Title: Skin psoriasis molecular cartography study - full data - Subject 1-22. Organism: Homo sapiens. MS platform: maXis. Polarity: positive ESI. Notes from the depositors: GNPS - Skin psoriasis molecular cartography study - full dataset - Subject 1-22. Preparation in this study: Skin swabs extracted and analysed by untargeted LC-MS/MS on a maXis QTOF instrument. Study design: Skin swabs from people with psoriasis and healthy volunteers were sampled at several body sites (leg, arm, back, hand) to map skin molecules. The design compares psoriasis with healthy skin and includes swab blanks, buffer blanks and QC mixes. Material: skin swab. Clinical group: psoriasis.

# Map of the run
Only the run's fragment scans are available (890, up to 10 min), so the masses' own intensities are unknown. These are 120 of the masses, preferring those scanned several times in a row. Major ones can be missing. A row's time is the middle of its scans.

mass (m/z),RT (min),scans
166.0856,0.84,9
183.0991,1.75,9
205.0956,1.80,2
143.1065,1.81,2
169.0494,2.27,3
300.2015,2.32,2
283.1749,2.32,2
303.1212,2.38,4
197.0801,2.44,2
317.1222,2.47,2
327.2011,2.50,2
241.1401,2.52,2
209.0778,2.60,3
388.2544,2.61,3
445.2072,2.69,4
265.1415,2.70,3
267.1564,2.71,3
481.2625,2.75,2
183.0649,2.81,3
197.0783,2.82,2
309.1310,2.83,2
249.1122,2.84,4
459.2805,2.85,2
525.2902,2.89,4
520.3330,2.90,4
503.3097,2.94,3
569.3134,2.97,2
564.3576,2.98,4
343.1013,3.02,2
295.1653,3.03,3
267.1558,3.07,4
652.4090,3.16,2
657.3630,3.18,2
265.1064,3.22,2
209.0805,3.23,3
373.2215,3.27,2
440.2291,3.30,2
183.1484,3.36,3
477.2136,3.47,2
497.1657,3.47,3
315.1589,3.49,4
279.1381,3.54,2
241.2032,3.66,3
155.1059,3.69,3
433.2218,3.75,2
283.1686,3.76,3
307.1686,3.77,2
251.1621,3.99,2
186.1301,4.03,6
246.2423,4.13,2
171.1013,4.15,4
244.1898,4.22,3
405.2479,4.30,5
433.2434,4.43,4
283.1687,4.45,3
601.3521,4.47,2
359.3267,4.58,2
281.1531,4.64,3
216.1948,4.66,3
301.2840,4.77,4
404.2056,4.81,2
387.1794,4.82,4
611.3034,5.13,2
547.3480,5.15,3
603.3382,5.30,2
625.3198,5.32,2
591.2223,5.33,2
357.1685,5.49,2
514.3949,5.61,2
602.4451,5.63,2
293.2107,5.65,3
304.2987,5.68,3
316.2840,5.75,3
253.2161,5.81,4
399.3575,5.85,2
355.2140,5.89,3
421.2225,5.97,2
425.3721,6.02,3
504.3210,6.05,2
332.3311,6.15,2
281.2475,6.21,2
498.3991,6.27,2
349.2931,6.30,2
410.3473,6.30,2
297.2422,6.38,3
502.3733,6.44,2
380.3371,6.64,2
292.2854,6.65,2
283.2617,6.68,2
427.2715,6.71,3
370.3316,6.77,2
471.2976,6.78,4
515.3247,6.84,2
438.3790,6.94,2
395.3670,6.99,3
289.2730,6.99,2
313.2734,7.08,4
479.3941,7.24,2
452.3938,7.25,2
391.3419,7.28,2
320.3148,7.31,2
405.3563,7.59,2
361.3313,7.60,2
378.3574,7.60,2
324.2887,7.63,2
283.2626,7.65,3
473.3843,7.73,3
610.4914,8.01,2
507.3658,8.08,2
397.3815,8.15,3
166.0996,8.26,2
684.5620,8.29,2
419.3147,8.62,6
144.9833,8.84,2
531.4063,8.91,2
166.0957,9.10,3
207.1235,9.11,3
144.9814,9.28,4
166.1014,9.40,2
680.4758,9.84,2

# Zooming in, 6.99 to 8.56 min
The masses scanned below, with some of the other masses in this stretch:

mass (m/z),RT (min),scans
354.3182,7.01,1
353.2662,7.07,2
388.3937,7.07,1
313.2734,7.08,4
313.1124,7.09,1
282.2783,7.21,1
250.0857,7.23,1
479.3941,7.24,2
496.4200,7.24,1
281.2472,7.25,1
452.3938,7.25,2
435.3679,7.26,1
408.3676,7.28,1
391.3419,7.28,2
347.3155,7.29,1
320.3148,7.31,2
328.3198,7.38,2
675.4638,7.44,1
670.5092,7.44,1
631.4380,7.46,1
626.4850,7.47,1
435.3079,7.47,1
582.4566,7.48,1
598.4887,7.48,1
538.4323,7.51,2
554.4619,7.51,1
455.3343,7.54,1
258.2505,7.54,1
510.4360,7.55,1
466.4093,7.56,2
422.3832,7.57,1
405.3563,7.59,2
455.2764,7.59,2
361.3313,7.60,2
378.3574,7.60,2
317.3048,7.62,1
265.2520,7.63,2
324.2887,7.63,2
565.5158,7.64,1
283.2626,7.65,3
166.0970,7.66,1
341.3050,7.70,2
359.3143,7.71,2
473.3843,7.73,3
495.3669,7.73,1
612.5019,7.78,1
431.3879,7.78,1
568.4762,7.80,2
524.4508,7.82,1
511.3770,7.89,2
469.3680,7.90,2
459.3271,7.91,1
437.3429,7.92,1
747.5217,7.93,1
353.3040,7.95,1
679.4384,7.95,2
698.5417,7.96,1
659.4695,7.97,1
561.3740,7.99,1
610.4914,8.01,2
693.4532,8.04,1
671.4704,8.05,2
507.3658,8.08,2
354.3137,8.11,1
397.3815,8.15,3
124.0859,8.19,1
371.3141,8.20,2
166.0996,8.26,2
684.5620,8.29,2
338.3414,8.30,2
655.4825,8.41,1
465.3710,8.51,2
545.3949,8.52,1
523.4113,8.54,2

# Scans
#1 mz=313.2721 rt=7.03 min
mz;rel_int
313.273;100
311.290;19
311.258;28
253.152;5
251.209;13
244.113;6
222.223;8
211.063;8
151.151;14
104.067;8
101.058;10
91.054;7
Best ion formula, uncertain: C19H37O3+. This scan alone may not settle the call.

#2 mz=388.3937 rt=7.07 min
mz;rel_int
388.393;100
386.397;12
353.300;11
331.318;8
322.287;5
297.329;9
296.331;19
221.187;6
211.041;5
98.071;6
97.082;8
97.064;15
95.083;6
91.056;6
Tentatively N-Benzyldimethylstearyl ammonium, CCCCCCCCCCCCCCCCCC[N+](C)(C)Cc1ccccc1 or a related isomer (C27H50N, [M]+).

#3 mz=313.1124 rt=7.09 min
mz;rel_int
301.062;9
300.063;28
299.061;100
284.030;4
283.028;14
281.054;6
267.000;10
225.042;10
Reads as siloxane background ion.

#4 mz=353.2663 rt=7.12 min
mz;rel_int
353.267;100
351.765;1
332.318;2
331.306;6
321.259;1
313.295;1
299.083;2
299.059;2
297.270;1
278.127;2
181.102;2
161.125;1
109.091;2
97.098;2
The ion is C19H38NaO4+. This ion alone may not settle the call.

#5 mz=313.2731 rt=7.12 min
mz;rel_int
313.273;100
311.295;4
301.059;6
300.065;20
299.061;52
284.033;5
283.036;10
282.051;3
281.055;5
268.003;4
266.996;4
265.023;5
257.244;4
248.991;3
Reads as siloxane background ion.

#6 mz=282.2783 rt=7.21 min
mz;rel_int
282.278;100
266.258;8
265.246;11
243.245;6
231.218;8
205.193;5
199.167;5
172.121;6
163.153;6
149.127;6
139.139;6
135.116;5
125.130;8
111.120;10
Best ion formula, uncertain: C18H36NO+.

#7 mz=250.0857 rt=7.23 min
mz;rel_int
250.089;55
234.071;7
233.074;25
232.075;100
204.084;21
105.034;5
Neutral losses: H2O to 232.075. Candidate ion formulas, none certain: C16H12NO2+, score 0.88. The first would be C16H11NO2 as [M+H]+. Assuming C16H12NO2+: assigned product ions: 232.075 C16H10NO+, 105.034 C7H5O+. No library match.

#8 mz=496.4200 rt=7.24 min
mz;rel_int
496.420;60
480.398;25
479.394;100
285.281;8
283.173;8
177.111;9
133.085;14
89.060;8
Tentatively 3,6,9,12,15,18-Hexaoxadotriacontan-1-ol, CCCCCCCCCCCCCCOCCOCCOCCOCCOCCOCCO or a related isomer (C26H54O7, [M+NH4]+). Likely class: Organooxygen compounds.
Fragment ions: m/z 283.173 C12H27O7+ | m/z 479.394 C26H55O7+ (loss of NH3) | m/z 496.420 precursor

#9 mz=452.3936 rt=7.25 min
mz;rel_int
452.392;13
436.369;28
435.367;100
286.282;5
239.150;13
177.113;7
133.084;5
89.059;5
Best ion formula, uncertain: C24H54NO6+. This ion alone may not settle the call.
Fragment ions: m/z 239.150 C10H23O6+ | m/z 435.367 C24H51O6+ (loss of NH3) | m/z 452.392 precursor

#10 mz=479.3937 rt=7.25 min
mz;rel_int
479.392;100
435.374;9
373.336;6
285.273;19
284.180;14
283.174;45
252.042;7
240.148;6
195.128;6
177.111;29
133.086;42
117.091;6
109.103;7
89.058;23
Elutes with scan 8, and the two masses fit one molecule, C26H54O7, as [M+NH4]+ there and [M+H]+ here. The ion is then C26H55O7+.
Fragment ions: m/z 117.091 C6H13O2+ | m/z 283.174 C12H27O7+ | m/z 479.392 precursor
Structure candidates for C26H54O7 [M+H]+, most likely first: 24% 3,6,9,12,15,18-Hexaoxadotriacontan-1-ol, CCCCCCCCCCCCCCOCCOCCOCCOCCOCCOCCO | 6% CCCCCCCCCCCCCCC(O)COCCOCCOCCOCCOCCO | 5% CCCCCCCCOCCOCCOCCOCCOCCOCCOCCCCCC | 5% CCCCCCCOCCOCCOCCOCCOCCOCCOCCCCCCC | 4% CCCCCCCCCCOCCOCCOCCOCCOCCOCCOCCCC | 56% other

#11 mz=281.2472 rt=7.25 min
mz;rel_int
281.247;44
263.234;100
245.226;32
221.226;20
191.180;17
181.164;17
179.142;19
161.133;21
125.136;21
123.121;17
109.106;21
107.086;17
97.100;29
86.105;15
The ion is C18H33O2+.

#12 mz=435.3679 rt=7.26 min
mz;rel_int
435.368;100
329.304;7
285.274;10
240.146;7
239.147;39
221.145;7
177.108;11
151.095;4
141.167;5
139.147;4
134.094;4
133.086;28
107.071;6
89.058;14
C24H51O6+; most likely C24H50O6 as [M+H]+. No structure assigned.
Fragment ions: m/z 107.071 C4H11O3+ | m/z 139.147 C10H19+ | m/z 239.147 C10H23O6+ | m/z 329.304 C20H41O3+ | m/z 435.368 precursor
Structure candidates for C24H50O6 [M+H]+, most likely first: 38% CCCCCCCCCCCCCCOCCOCCOCCOCCOCCO | 20% CCCCCCCCOCCOCCOCCOCCOCCOCCCCCC | 7% CCCCCCCOCCOCCOCCOCCOCCOCCCCCCC | 35% other

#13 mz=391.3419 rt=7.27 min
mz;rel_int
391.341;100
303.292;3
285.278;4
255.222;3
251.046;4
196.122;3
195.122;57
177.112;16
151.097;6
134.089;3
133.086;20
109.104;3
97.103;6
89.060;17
Tentatively 2-[2-[2-(2-tetradecoxyethoxy)ethoxy]ethoxy]ethanol, CCCCCCCCCCCCCCOCCOCCOCCOCCO or a related isomer (C22H46O5, [M+H]+). Likely class: Organooxygen compounds.
Fragment ions: m/z 151.097 C6H15O4+ | m/z 195.122 C8H19O5+ | m/z 285.278 C18H37O2+ | m/z 391.341 precursor

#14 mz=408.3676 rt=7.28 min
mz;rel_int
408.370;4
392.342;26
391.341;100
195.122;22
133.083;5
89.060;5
Comes out with scan 13, and the two masses fit one molecule, C22H46O5, as [M+H]+ there and [M+NH4]+ here. So this ion is probably C22H50NO5+.
Fragment ions: m/z 195.122 C8H19O5+ | m/z 391.341 C22H47O5+ (loss of NH3) | m/z 408.370 precursor
Structure candidates for C22H46O5 [M+NH4]+, most likely first: 33% 2-[2-[2-(2-tetradecoxyethoxy)ethoxy]ethoxy]ethanol, CCCCCCCCCCCCCCOCCOCCOCCOCCO | 67% other

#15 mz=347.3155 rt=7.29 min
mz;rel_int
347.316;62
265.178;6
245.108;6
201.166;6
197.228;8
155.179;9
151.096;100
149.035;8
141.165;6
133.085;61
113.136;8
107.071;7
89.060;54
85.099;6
Likely 2-[2-(2-tetradecoxyethoxy)ethoxy]ethanol, CCCCCCCCCCCCCCOCCOCCOCCO or a close isomer (C20H42O4, [M+H]+). Likely class: Organooxygen compounds.
Fragment ions: m/z 107.071 C4H11O3+ | m/z 141.165 C10H21+ | m/z 151.096 C6H15O4+ | m/z 155.179 C11H23+ | m/z 347.316 precursor

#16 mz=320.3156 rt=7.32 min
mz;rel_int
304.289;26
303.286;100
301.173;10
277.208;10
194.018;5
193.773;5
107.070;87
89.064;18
Best ion formula, uncertain: C18H42NO3+. This scan alone may not settle the call.

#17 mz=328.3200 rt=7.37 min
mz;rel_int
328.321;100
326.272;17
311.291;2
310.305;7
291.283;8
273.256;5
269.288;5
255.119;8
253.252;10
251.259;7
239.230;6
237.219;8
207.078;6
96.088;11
Best ion formula, uncertain: C20H42NO2+.

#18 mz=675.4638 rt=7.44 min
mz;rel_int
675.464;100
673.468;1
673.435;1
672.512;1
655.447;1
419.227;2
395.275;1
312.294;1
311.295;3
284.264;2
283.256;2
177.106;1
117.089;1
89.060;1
Best ion formula, uncertain: C34H68NaO11+. This ion alone may not settle the call.

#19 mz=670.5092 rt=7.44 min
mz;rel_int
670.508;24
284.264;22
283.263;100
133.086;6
Tentatively CCCCCCCCCCCCCCCC(=O)OCCOCCOCCOCCOCCOCCOCCOCCOCCO or a related isomer (C34H68O11, [M+NH4]+). Likely class: Fatty Acyls.
Fragment ions: m/z 133.086 C6H13O3+ | m/z 283.263 C18H35O2+ | m/z 670.508 precursor

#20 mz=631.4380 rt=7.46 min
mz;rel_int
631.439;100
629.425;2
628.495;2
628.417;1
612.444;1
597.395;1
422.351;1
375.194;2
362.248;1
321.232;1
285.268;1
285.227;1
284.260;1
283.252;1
Best ion formula, uncertain: C32H64NaO10+. This ion alone may not settle the call.

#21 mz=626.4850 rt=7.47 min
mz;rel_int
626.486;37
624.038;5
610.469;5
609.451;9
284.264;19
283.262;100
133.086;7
Tentatively CCCCCCCCCCCCCCCC(=O)OCCOCCOCCOCCOCCOCCOCCOCCO or a related isomer (C32H64O10, [M+NH4]+). Likely class: Fatty Acyls.
Fragment ions: m/z 133.086 C6H13O3+ | m/z 283.262 C18H35O2+ | m/z 626.486 precursor

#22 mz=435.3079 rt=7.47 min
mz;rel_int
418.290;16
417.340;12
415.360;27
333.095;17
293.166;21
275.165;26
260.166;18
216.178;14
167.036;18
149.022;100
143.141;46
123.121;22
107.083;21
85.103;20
Best ion formula, uncertain: C26H43O5+. This scan alone may not settle the call. Some main peaks are unassigned, so the spectrum may be mixed.

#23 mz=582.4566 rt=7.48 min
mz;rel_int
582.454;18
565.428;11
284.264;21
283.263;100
Best ion formula, uncertain: C30H64NO9+. This ion alone may not settle the call.
Fragment ions: m/z 283.263 C18H35O2+ | m/z 565.428 C30H61O9+ (loss of NH3) | m/z 582.454 precursor

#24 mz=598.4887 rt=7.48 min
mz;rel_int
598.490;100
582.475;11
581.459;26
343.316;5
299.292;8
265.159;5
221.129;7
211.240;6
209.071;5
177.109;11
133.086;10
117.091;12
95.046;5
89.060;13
Best ion formula, uncertain: C31H68NO9+. This scan alone may not settle the call.

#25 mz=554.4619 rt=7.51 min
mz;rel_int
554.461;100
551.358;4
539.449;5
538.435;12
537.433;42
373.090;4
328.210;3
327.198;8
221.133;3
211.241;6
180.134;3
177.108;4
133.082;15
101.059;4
Tentatively CCCCCCCCCCCCCCCOCCOCCOCCOCCOCCOCCOCCO or a related isomer (C29H60O8, [M+NH4]+). Likely class: Organooxygen compounds. This scan alone may not settle the call.
Fragment ions: m/z 101.059 C5H9O2+ | m/z 211.241 C15H31+ | m/z 537.433 C29H61O8+ (loss of NH3) | m/z 554.461 precursor

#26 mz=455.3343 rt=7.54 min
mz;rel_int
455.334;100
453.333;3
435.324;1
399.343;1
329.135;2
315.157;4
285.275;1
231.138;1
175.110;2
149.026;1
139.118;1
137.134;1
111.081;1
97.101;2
Best ion formula, uncertain: C24H48NaO6+. This ion alone may not settle the call.

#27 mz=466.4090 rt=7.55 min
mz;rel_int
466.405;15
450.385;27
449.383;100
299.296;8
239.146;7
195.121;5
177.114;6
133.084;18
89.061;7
Best ion formula, uncertain: C25H56NO6+. This ion alone may not settle the call.
Fragment ions: m/z 449.383 C25H53O6+ (loss of NH3) | m/z 466.405 precursor

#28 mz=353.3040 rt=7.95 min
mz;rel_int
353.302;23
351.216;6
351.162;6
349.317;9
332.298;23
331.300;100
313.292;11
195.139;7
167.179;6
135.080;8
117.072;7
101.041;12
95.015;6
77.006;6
Small ions: 167.179 C12H23+. No formula scored well. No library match.

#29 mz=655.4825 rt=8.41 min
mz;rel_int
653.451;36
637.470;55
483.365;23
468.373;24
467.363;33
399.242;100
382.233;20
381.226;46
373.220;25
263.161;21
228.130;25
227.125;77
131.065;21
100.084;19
Best ion formula, uncertain: C37H67O9+. This scan alone may not settle the call. Some main peaks are unassigned, so the spectrum may be mixed.

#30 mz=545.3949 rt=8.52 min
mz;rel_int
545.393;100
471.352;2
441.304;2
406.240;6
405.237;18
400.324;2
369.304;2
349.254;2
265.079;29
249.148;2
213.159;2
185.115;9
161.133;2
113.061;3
Small ions: 161.133 C12H17+, 113.061 C6H9O2+. No formula scored well. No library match.

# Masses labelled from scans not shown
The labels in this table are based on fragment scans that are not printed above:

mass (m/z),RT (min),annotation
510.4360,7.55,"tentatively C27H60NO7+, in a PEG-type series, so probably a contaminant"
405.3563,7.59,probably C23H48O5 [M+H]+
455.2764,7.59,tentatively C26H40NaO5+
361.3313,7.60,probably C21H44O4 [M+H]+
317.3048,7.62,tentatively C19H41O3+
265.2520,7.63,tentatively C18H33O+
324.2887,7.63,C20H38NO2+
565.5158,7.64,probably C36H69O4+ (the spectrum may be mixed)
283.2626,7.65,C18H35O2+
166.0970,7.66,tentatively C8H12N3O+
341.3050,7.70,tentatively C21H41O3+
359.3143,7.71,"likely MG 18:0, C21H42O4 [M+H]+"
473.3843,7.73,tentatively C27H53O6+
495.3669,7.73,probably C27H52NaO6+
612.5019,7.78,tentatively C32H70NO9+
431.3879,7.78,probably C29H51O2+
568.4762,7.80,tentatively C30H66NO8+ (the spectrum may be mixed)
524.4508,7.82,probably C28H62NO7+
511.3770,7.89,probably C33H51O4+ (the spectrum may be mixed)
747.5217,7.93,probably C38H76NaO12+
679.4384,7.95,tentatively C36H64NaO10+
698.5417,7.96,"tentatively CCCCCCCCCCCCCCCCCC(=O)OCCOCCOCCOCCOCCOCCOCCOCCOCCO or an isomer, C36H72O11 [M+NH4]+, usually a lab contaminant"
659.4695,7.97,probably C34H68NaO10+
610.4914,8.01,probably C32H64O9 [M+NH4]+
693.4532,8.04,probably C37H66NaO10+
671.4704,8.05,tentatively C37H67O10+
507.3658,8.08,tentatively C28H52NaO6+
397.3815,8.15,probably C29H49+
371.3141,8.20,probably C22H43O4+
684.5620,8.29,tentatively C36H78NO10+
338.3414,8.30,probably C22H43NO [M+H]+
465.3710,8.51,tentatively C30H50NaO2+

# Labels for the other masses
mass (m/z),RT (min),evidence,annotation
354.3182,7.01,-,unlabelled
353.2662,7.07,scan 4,probably C19H38NaO4+
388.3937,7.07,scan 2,"tentatively N-Benzyldimethylstearyl ammonium or an isomer, C27H50N [M]+, usually a lab contaminant"
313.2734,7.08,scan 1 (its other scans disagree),tentatively C19H37O3+
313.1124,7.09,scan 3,probably a siloxane background ion
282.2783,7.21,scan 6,tentatively C18H36NO+
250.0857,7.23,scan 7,unlabelled
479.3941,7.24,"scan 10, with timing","probably [M+H]+ of the molecule that gives 496.4200 (tentatively 3,6,9,12,15,18-Hexaoxadotriacontan-1-ol or an isomer), usually a lab contaminant"
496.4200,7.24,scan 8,"tentatively 3,6,9,12,15,18-Hexaoxadotriacontan-1-ol or an isomer, C26H54O7 [M+NH4]+, usually a lab contaminant"
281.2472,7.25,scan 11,probably C18H33O2+
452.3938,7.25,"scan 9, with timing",probably [M+NH4]+ of the molecule that gives 435.3679 (C24H50O6)
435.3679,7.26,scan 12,probably C24H50O6 [M+H]+
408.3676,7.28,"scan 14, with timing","probably [M+NH4]+ of the molecule that gives 391.3419 (C22H46O5), usually a lab contaminant"
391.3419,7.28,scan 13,"tentatively 2-[2-[2-(2-tetradecoxyethoxy)ethoxy]ethoxy]ethanol or an isomer, C22H46O5 [M+H]+, usually a lab contaminant"
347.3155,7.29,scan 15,"likely 2-[2-(2-tetradecoxyethoxy)ethoxy]ethanol or an isomer, C20H42O4 [M+H]+, usually a lab contaminant"
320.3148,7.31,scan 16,tentatively C18H42NO3+
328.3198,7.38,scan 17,tentatively C20H42NO2+
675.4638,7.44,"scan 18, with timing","probably [M+Na]+ of the molecule that gives 670.5092 (C34H68O11), usually a lab contaminant"
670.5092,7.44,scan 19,"tentatively CCCCCCCCCCCCCCCC(=O)OCCOCCOCCOCCOCCOCCOCCOCCOCCO or an isomer, C34H68O11 [M+NH4]+, usually a lab contaminant"
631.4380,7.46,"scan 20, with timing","probably [M+Na]+ of the molecule that gives 626.4850 (C32H64O10), usually a lab contaminant"
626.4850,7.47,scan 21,"tentatively CCCCCCCCCCCCCCCC(=O)OCCOCCOCCOCCOCCOCCOCCOCCO or an isomer, C32H64O10 [M+NH4]+, usually a lab contaminant"
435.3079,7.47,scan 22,tentatively C26H43O5+ (the spectrum may be mixed)
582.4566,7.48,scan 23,tentatively C30H64NO9+
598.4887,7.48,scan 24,"tentatively C31H68NO9+, in a PEG-type series, so probably a contaminant"
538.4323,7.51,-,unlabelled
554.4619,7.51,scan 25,"tentatively CCCCCCCCCCCCCCCOCCOCCOCCOCCOCCOCCOCCO or an isomer, C29H60O8 [M+NH4]+, usually a lab contaminant"
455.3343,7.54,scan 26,tentatively C24H48NaO6+
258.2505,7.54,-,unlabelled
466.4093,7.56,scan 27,"tentatively C25H56NO6+, in a PEG-type series, so probably a contaminant"
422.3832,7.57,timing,probably [M+NH4]+ of the molecule that gives 405.3563 (C23H48O5)
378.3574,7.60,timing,probably [M+NH4]+ of the molecule that gives 361.3313 (C21H44O4)
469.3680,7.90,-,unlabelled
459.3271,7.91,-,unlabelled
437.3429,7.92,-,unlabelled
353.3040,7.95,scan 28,unlabelled
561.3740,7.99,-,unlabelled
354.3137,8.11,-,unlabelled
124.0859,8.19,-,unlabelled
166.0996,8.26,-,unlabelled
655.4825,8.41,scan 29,tentatively C37H67O9+ (the spectrum may be mixed)
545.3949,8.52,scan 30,unlabelled
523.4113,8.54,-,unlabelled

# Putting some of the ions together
- At 7.24 min, 2 masses probably come from one molecule, tentatively 3,6,9,12,15,18-Hexaoxadotriacontan-1-ol or an isomer (C26H54O7), usually a lab contaminant: 496.4200 [M+NH4]+ and 479.3941 [M+H]+.
- At 7.26 min, 2 masses probably come from one molecule, C24H50O6: 435.3679 [M+H]+ and 452.3938 [M+NH4]+.
- At 7.28 min, 2 masses probably come from one molecule, tentatively 2-[2-[2-(2-tetradecoxyethoxy)ethoxy]ethoxy]ethanol or an isomer (C22H46O5), usually a lab contaminant: 391.3419 [M+H]+ and 408.3676 [M+NH4]+.
- At 7.44 min, 2 masses probably come from one molecule, tentatively CCCCCCCCCCCCCCCC(=O)OCCOCCOCCOCCOCCOCCOCCOCCOCCO or an isomer (C34H68O11), usually a lab contaminant: 670.5092 [M+NH4]+ and 675.4638 [M+Na]+.
- At 7.47 min, 2 masses probably come from one molecule, tentatively CCCCCCCCCCCCCCCC(=O)OCCOCCOCCOCCOCCOCCOCCOCCO or an isomer (C32H64O10), usually a lab contaminant: 626.4850 [M+NH4]+ and 631.4380 [M+Na]+.
- At 7.59 min, 2 masses probably come from one molecule, C23H48O5: 405.3563 [M+H]+ and 422.3832 [M+NH4]+.
- At 7.60 min, 2 masses probably come from one molecule, C21H44O4: 361.3313 [M+H]+ and 378.3574 [M+NH4]+.